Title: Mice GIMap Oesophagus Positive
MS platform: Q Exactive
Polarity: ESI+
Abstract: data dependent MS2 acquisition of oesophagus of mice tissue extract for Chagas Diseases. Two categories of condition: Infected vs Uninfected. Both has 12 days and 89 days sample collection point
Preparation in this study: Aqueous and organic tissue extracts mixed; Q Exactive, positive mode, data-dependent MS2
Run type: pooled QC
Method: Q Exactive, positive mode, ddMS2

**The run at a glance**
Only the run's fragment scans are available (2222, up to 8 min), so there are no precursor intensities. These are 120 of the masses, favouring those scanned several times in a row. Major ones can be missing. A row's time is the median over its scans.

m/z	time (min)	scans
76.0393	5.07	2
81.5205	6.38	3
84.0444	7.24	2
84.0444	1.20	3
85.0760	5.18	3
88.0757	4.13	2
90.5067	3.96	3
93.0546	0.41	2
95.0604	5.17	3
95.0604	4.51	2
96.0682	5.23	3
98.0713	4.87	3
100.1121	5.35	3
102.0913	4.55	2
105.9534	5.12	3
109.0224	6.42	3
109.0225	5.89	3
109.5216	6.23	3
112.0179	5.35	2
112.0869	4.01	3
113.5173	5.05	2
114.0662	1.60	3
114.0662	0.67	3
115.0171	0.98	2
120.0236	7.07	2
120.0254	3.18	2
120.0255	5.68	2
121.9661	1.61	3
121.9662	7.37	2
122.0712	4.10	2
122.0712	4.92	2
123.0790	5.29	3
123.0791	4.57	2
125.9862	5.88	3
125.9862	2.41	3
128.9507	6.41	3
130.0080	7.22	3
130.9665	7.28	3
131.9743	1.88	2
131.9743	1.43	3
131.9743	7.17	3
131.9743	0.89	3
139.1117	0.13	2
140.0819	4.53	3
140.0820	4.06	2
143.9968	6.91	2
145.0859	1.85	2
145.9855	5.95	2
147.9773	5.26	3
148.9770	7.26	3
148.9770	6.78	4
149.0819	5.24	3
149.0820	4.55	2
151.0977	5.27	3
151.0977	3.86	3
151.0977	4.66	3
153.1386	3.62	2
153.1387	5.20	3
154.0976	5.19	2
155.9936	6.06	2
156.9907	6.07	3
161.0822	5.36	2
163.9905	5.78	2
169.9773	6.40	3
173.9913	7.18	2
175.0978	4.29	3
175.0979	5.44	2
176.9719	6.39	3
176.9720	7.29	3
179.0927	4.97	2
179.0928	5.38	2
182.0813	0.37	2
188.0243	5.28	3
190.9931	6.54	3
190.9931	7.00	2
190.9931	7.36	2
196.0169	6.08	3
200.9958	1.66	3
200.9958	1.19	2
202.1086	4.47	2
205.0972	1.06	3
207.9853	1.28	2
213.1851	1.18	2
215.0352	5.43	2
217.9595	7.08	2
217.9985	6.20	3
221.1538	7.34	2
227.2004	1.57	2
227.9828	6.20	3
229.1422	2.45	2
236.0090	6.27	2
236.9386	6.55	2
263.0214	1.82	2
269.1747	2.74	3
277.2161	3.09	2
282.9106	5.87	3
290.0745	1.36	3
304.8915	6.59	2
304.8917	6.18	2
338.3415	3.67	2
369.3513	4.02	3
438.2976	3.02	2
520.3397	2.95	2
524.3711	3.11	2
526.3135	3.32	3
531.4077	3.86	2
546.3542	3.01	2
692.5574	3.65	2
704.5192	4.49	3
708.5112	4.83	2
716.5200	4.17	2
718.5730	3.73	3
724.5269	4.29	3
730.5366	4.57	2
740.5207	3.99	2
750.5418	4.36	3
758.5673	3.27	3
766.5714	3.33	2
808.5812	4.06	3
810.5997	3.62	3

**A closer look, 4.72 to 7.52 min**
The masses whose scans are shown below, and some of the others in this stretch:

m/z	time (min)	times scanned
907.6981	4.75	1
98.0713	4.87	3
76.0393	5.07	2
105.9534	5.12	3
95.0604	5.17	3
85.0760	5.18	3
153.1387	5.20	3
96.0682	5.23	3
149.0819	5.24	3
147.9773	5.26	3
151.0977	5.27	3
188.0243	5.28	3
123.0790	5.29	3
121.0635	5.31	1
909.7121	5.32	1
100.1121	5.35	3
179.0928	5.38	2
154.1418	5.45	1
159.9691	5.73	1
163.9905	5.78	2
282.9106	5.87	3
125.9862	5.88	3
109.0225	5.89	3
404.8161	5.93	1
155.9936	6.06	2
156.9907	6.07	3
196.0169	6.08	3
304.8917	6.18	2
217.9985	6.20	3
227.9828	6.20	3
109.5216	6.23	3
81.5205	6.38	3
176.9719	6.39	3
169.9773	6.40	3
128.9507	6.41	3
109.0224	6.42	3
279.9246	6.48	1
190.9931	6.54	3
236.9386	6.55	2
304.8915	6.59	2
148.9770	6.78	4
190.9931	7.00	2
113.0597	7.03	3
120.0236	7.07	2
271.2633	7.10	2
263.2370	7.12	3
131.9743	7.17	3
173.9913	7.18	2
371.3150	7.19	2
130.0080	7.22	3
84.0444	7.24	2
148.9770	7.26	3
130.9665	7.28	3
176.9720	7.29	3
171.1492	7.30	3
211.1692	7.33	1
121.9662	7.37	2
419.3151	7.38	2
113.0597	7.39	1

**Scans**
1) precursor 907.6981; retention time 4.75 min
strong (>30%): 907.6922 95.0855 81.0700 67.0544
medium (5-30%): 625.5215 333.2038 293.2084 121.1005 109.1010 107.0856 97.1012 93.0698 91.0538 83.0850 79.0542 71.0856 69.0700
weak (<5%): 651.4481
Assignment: Fragments with one fitting formula: 109.1010 C8H13+, 107.0856 C8H11+, 97.1012 C7H13+, 95.0855 C7H11+, 93.0698 C7H9+, 91.0538 C7H7+, 83.0850 C6H11+, 81.0700 C6H9+, 79.0542 C6H7+, 71.0856 C5H11+, 69.0700 C5H9+, 67.0544 C5H7+. Often a marker: 91.0538 (benzyl or tropylium); isomers are possible.

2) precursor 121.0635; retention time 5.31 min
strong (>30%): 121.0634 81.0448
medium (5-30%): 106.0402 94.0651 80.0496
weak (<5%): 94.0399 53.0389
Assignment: Fragments with one fitting formula: 106.0402 C5H4N3+, 81.0448 C4H5N2+, 80.0496 C5H6N+.

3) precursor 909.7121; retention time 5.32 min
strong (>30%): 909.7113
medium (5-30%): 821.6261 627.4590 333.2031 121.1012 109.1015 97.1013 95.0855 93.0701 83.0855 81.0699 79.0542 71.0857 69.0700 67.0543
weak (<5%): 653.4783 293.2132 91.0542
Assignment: Ion formula probably C55H98NaO8+.
Assigned peaks: 67.0543: C5H7+; 69.0700: C5H9+; 71.0857: C5H11+; 79.0542: C6H7+; 81.0699: C6H9+; 83.0855: C6H11+; 91.0542: C7H7+; 93.0701: C7H9+; 95.0855: C7H11+; 97.1013: C7H13+; 109.1015: C8H13+; 121.1012: C9H13+; 333.2031: C18H30NaO4+; 627.4590: C37H64NaO6+; 821.6261: C50H86NaO7+ (loss of C5H12O); 909.7113: C55H98NaO8+ (precursor)

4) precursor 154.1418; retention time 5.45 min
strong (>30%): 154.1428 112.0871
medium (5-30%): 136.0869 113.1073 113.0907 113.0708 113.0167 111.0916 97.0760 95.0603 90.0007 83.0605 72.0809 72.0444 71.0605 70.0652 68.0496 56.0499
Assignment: Ion formula probably C9H17N2+. What was isolated is the M+1 isotope of that ion. Estimated probability 0.82.

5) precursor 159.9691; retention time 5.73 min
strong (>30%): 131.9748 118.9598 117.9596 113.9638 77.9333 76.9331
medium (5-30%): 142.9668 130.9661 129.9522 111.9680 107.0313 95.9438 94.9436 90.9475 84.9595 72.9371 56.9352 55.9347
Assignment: Likely inorganic or metal-containing ion. Estimated probability 0.65.

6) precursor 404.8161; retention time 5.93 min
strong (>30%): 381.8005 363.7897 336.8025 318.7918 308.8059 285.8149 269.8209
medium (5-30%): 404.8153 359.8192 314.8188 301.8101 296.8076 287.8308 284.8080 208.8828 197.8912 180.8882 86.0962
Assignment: Likely inorganic or metal-containing ion. Estimated probability 0.80.

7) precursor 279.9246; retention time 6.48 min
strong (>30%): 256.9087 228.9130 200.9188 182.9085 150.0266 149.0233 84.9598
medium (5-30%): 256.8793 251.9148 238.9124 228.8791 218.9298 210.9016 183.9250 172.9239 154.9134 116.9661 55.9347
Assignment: Likely inorganic or metal-containing ion. Estimated probability 0.80.

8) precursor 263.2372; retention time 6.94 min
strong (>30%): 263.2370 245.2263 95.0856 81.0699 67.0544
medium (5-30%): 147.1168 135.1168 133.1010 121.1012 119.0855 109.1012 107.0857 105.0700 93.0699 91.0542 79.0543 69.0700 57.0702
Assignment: Ion formula C18H31O+; adduct and structure open. Estimated probability 1.00.
Assigned peaks: 57.0702: C4H9+; 67.0544: C5H7+; 69.0700: C5H9+; 79.0543: C6H7+; 81.0699: C6H9+; 91.0542: C7H7+; 93.0699: C7H9+; 95.0856: C7H11+; 105.0700: C8H9+; 107.0857: C8H11+; 109.1012: C8H13+; 119.0855: C9H11+; 121.1012: C9H13+; 133.1010: C10H13+; 135.1168: C10H15+; 147.1168: C11H15+; 245.2263: C18H29+ (loss of H2O); 263.2370: C18H31O+ (precursor)

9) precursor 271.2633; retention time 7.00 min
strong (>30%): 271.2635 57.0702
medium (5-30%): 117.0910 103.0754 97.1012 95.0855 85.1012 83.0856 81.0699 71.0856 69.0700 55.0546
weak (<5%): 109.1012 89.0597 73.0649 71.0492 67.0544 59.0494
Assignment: C17H35O2+; most likely C17H34O2 as [M+H]+. No structure assigned. Estimated probability 0.99. Likely class: Fatty Acyls.
Chance of each structure for C17H34O2 [M+H]+: 21% Methyl hexadecanoate, CCCCCCCCCCCCCCCC(=O)OC; 79% something else
Assigned peaks: 55.0546: C4H7+; 57.0702: C4H9+; 59.0494: C3H7O+; 67.0544: C5H7+; 69.0700: C5H9+; 71.0492: C4H7O+; 71.0856: C5H11+; 73.0649: C4H9O+; 81.0699: C6H9+; 83.0856: C6H11+; 85.1012: C6H13+; 95.0855: C7H11+; 97.1012: C7H13+; 103.0754: C5H11O2+; 109.1012: C8H13+; 117.0910: C6H13O2+; 271.2635: C17H35O2+ (precursor)

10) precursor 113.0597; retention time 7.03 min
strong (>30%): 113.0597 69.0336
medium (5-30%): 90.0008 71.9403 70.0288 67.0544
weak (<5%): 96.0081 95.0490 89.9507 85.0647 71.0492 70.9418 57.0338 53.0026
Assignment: Ion formula C6H9O2+; adduct and structure open. Estimated probability 1.00.
Chance of each structure for C6H10O3 [M+H-H2O]+: 33% (Hydroxyethyl)methacrylate, C=C(C)C(=O)OCCO; 67% something else
Assigned peaks: 53.0026: C3HO+ (loss of C3H8O); 67.0544: C5H7+ (loss of CH2O2); 69.0336: C4H5O+ (loss of C2H4O); 71.0492: C4H7O+ (loss of C2H2O); 113.0597: C6H9O2+ (precursor)

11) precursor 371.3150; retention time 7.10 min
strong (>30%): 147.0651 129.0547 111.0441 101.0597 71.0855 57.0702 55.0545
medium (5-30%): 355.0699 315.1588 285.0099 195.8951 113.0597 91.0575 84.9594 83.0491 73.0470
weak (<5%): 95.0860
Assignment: [M+H]+ of C22H42O4. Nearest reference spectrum Di(2-ethylhexyl) adipate, CCCCC(CC)COC(=O)CCCCC(=O)OCC(CC)CCCC; the fit is partial, so an isomer is as likely. Compound class: Lipids and lipid-like molecules / Fatty Acyls.
Assigned peaks: 55.0545: C4H7+; 57.0702: C4H9+; 71.0855: C5H11+; 83.0491: C5H7O+; 101.0597: C5H9O2+; 111.0441: C6H7O2+; 129.0547: C6H9O3+; 147.0651: C6H11O4+

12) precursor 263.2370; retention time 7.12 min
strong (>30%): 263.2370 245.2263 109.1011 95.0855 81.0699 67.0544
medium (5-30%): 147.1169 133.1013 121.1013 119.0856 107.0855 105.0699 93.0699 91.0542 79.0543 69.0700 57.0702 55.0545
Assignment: Ion formula C18H31O+; adduct and structure open. Estimated probability 1.00. Likely class: Fatty Acyls.
Assigned peaks: 55.0545: C4H7+; 57.0702: C4H9+; 67.0544: C5H7+; 69.0700: C5H9+; 79.0543: C6H7+; 81.0699: C6H9+; 91.0542: C7H7+; 93.0699: C7H9+; 95.0855: C7H11+; 105.0699: C8H9+; 107.0855: C8H11+; 109.1011: C8H13+; 119.0856: C9H11+; 121.1013: C9H13+; 133.1013: C10H13+; 147.1169: C11H15+; 245.2263: C18H29+ (loss of H2O); 263.2370: C18H31O+ (precursor)

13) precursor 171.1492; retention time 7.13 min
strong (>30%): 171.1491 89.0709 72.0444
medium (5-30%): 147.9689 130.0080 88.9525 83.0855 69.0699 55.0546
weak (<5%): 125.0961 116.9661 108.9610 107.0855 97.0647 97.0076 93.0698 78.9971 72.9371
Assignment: C9H19N2O+; most likely C9H18N2O as [M+H]+. No structure assigned. Estimated probability 0.91.
Chance of each structure for C9H18N2O [M+H]+: 25% 3-Cyclohexyl-1,1-dimethylurea, CN(C)C(=O)NC1CCCCC1; 75% something else
Assigned peaks: 55.0546: C4H7+; 69.0699: C5H9+; 72.0444: C3H6NO+ (loss of C6H13N); 83.0855: C6H11+ (loss of C3H8N2O); 89.0709: C3H9N2O+ (loss of C6H10); 171.1491: C9H19N2O+ (precursor)

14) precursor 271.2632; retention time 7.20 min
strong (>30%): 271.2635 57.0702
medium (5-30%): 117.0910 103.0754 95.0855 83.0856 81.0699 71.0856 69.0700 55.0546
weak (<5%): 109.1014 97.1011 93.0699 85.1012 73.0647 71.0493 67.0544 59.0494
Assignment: C17H35O2+; most likely C17H34O2 as [M+H]+. No structure assigned. Estimated probability 0.98. Likely class: Fatty Acyls.
Chance of each structure for C17H34O2 [M+H]+: 21% Methyl hexadecanoate, CCCCCCCCCCCCCCCC(=O)OC; 79% something else
Assigned peaks: 55.0546: C4H7+; 57.0702: C4H9+; 59.0494: C3H7O+; 67.0544: C5H7+; 69.0700: C5H9+; 71.0493: C4H7O+; 71.0856: C5H11+; 73.0647: C4H9O+; 81.0699: C6H9+; 83.0856: C6H11+; 85.1012: C6H13+; 93.0699: C7H9+; 95.0855: C7H11+; 97.1011: C7H13+; 103.0754: C5H11O2+; 109.1014: C8H13+; 117.0910: C6H13O2+; 271.2635: C17H35O2+ (precursor)

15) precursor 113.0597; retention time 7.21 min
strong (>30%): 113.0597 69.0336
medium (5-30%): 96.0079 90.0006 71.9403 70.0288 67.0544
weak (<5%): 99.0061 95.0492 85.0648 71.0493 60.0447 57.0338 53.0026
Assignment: Ion formula C6H9O2+; adduct and structure open. Estimated probability 1.00.
Chance of each structure for C6H10O3 [M+H-H2O]+: 33% (Hydroxyethyl)methacrylate, C=C(C)C(=O)OCCO; 67% something else
Assigned peaks: 53.0026: C3HO+ (loss of C3H8O); 67.0544: C5H7+ (loss of CH2O2); 69.0336: C4H5O+ (loss of C2H4O); 71.0493: C4H7O+ (loss of C2H2O); 113.0597: C6H9O2+ (precursor)

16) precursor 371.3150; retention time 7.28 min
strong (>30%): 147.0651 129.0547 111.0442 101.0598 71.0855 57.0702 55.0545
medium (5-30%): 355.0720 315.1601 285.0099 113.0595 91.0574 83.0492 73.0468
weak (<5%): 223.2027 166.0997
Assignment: Neutral formula C22H42O4 ([M+H]+); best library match Di(2-ethylhexyl) adipate, SMILES CCCCC(CC)COC(=O)CCCCC(=O)OCC(CC)CCCC.
Assigned peaks: 55.0545: C4H7+; 57.0702: C4H9+ (*CCCC); 71.0855: C5H11+; 83.0492: C5H7O+; 101.0598: C5H9O2+; 111.0442: C6H7O2+; 129.0547: C6H9O3+; 147.0651: C6H11O4+

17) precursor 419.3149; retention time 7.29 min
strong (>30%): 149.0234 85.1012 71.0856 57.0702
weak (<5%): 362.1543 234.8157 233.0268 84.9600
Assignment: Formula C26H42O4 ([M+H]+), rings plus double bonds: 6. No structure assigned.
Assigned peaks: 57.0702: C4H9+; 71.0856: C5H11+; 85.1012: C6H13+; 149.0234: C8H5O3+

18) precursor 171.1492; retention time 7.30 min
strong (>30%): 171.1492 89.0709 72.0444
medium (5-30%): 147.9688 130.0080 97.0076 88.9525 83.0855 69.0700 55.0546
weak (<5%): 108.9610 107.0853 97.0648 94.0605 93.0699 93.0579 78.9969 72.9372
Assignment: C9H19N2O+; most likely C9H18N2O as [M+H]+. No structure assigned. Estimated probability 0.91.
Chance of each structure for C9H18N2O [M+H]+: 25% 3-Cyclohexyl-1,1-dimethylurea, CN(C)C(=O)NC1CCCCC1; 75% something else
Assigned peaks: 55.0546: C4H7+; 69.0700: C5H9+; 72.0444: C3H6NO+ (loss of C6H13N); 83.0855: C6H11+ (loss of C3H8N2O); 89.0709: C3H9N2O+ (loss of C6H10); 171.1492: C9H19N2O+ (precursor)

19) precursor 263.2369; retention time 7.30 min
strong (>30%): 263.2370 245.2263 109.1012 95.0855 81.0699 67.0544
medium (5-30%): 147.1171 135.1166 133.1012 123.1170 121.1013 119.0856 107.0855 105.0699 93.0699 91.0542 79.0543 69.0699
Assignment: Ion formula C18H31O+; adduct and structure open. Estimated probability 1.00. Likely class: Fatty Acyls.
Assigned peaks: 67.0544: C5H7+; 69.0699: C5H9+; 79.0543: C6H7+; 81.0699: C6H9+; 91.0542: C7H7+; 93.0699: C7H9+; 95.0855: C7H11+; 105.0699: C8H9+; 107.0855: C8H11+; 109.1012: C8H13+; 119.0856: C9H11+; 121.1013: C9H13+; 123.1170: C9H15+; 133.1012: C10H13+; 135.1166: C10H15+; 147.1171: C11H15+; 245.2263: C18H29+ (loss of H2O); 263.2370: C18H31O+ (precursor)

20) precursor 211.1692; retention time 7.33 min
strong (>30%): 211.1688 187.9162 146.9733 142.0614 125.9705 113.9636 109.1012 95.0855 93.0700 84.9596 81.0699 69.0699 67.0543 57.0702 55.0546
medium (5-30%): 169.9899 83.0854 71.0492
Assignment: Ion formula C13H23O2+; adduct and structure open. Estimated probability 1.00.
Chance of each structure for C13H22O2 [M+H]+: 27% Bornyl propanoate, CCC(=O)OC1CC2CCC1(C)C2(C)C; 5% 2-[(6S)-6-methyloctyl]-2H-uran-5-one, CCC(C)CCCCCC1C=CC(=O)O1; 4% 1-(2,6,6-trimethyloxan-2-yl)pent-1-yn-3-ol, CCC(O)C#CC1(C)CCCC(C)(C)O1; 64% something else
Assigned peaks: 55.0546: C4H7+; 57.0702: C4H9+; 67.0543: C5H7+; 69.0699: C5H9+; 71.0492: C4H7O+; 81.0699: C6H9+; 83.0854: C6H11+; 93.0700: C7H9+; 95.0855: C7H11+; 109.1012: C8H13+; 211.1688: C13H23O2+ (precursor)

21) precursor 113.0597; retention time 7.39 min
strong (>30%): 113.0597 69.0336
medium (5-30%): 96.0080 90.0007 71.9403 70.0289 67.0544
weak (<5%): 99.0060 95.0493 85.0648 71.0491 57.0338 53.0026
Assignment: Ion formula C6H9O2+; adduct and structure open. Estimated probability 1.00.
Chance of each structure for C6H10O3 [M+H-H2O]+: 33% (Hydroxyethyl)methacrylate, C=C(C)C(=O)OCCO; 67% something else
Assigned peaks: 53.0026: C3HO+ (loss of C3H8O); 67.0544: C5H7+ (loss of CH2O2); 69.0336: C4H5O+ (loss of C2H4O); 113.0597: C6H9O2+ (precursor)

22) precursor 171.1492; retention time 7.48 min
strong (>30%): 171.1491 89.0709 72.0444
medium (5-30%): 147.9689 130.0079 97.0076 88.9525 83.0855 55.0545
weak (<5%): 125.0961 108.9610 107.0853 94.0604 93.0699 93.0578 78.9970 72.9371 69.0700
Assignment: C9H19N2O+; most likely C9H18N2O as [M+H]+. No structure assigned. Estimated probability 0.91.
Chance of each structure for C9H18N2O [M+H]+: 25% 3-Cyclohexyl-1,1-dimethylurea, CN(C)C(=O)NC1CCCCC1; 75% something else
Assigned peaks: 55.0545: C4H7+; 69.0700: C5H9+; 72.0444: C3H6NO+ (loss of C6H13N); 83.0855: C6H11+ (loss of C3H8N2O); 89.0709: C3H9N2O+ (loss of C6H10); 171.1491: C9H19N2O+ (precursor)

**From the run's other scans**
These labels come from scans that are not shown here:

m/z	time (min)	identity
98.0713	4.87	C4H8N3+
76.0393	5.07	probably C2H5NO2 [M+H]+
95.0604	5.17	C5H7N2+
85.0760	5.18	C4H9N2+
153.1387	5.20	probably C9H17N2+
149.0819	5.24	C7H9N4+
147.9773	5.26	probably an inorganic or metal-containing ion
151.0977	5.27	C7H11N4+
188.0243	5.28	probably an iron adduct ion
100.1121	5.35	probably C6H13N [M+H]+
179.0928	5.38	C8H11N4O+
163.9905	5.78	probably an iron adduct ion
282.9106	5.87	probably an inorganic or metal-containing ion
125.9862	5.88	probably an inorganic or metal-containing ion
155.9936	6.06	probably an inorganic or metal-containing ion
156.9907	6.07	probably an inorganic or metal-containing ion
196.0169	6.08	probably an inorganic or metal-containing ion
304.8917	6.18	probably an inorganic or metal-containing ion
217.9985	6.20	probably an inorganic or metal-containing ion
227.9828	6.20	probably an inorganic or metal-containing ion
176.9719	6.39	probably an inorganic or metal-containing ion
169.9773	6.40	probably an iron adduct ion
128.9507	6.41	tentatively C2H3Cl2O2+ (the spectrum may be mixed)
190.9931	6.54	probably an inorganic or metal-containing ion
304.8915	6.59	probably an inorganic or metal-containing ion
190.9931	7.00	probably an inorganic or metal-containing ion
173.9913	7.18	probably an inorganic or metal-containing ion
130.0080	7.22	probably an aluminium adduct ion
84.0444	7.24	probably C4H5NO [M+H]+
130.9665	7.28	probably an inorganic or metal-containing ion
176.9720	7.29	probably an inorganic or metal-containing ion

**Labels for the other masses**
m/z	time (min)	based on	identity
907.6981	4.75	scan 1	unlabelled
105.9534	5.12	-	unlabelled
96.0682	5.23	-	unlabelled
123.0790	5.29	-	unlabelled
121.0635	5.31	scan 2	unlabelled
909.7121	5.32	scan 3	tentatively C55H98NaO8+
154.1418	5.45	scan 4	perhaps an isotope peak of C9H17N2+
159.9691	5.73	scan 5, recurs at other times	probably an inorganic or metal-containing ion (perhaps background, or a peak's tail)
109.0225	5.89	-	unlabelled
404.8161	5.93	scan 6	probably an inorganic or metal-containing ion
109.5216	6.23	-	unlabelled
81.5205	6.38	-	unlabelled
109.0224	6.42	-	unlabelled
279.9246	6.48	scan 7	probably an inorganic or metal-containing ion
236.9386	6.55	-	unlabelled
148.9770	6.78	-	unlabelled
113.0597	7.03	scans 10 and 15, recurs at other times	C6H9O2+ (perhaps background, or a peak's tail)
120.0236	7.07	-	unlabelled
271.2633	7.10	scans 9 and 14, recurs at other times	probably C17H34O2 [M+H]+ (perhaps background, or a peak's tail)
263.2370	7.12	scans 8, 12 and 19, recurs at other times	C18H31O+ (perhaps background, or a peak's tail)
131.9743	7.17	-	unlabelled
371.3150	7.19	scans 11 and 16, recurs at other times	putatively Di(2-ethylhexyl) adipate, C22H42O4 [M+H]+, usually a lab contaminant (perhaps background, or a peak's tail)
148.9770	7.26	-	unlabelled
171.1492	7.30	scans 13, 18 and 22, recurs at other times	probably C9H18N2O [M+H]+ (perhaps background, or a peak's tail)
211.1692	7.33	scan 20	C13H23O2+
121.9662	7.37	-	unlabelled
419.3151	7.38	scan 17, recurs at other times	probably C26H42O4 [M+H]+ (perhaps background, or a peak's tail)
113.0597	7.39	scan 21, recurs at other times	C6H9O2+ (perhaps background, or a peak's tail)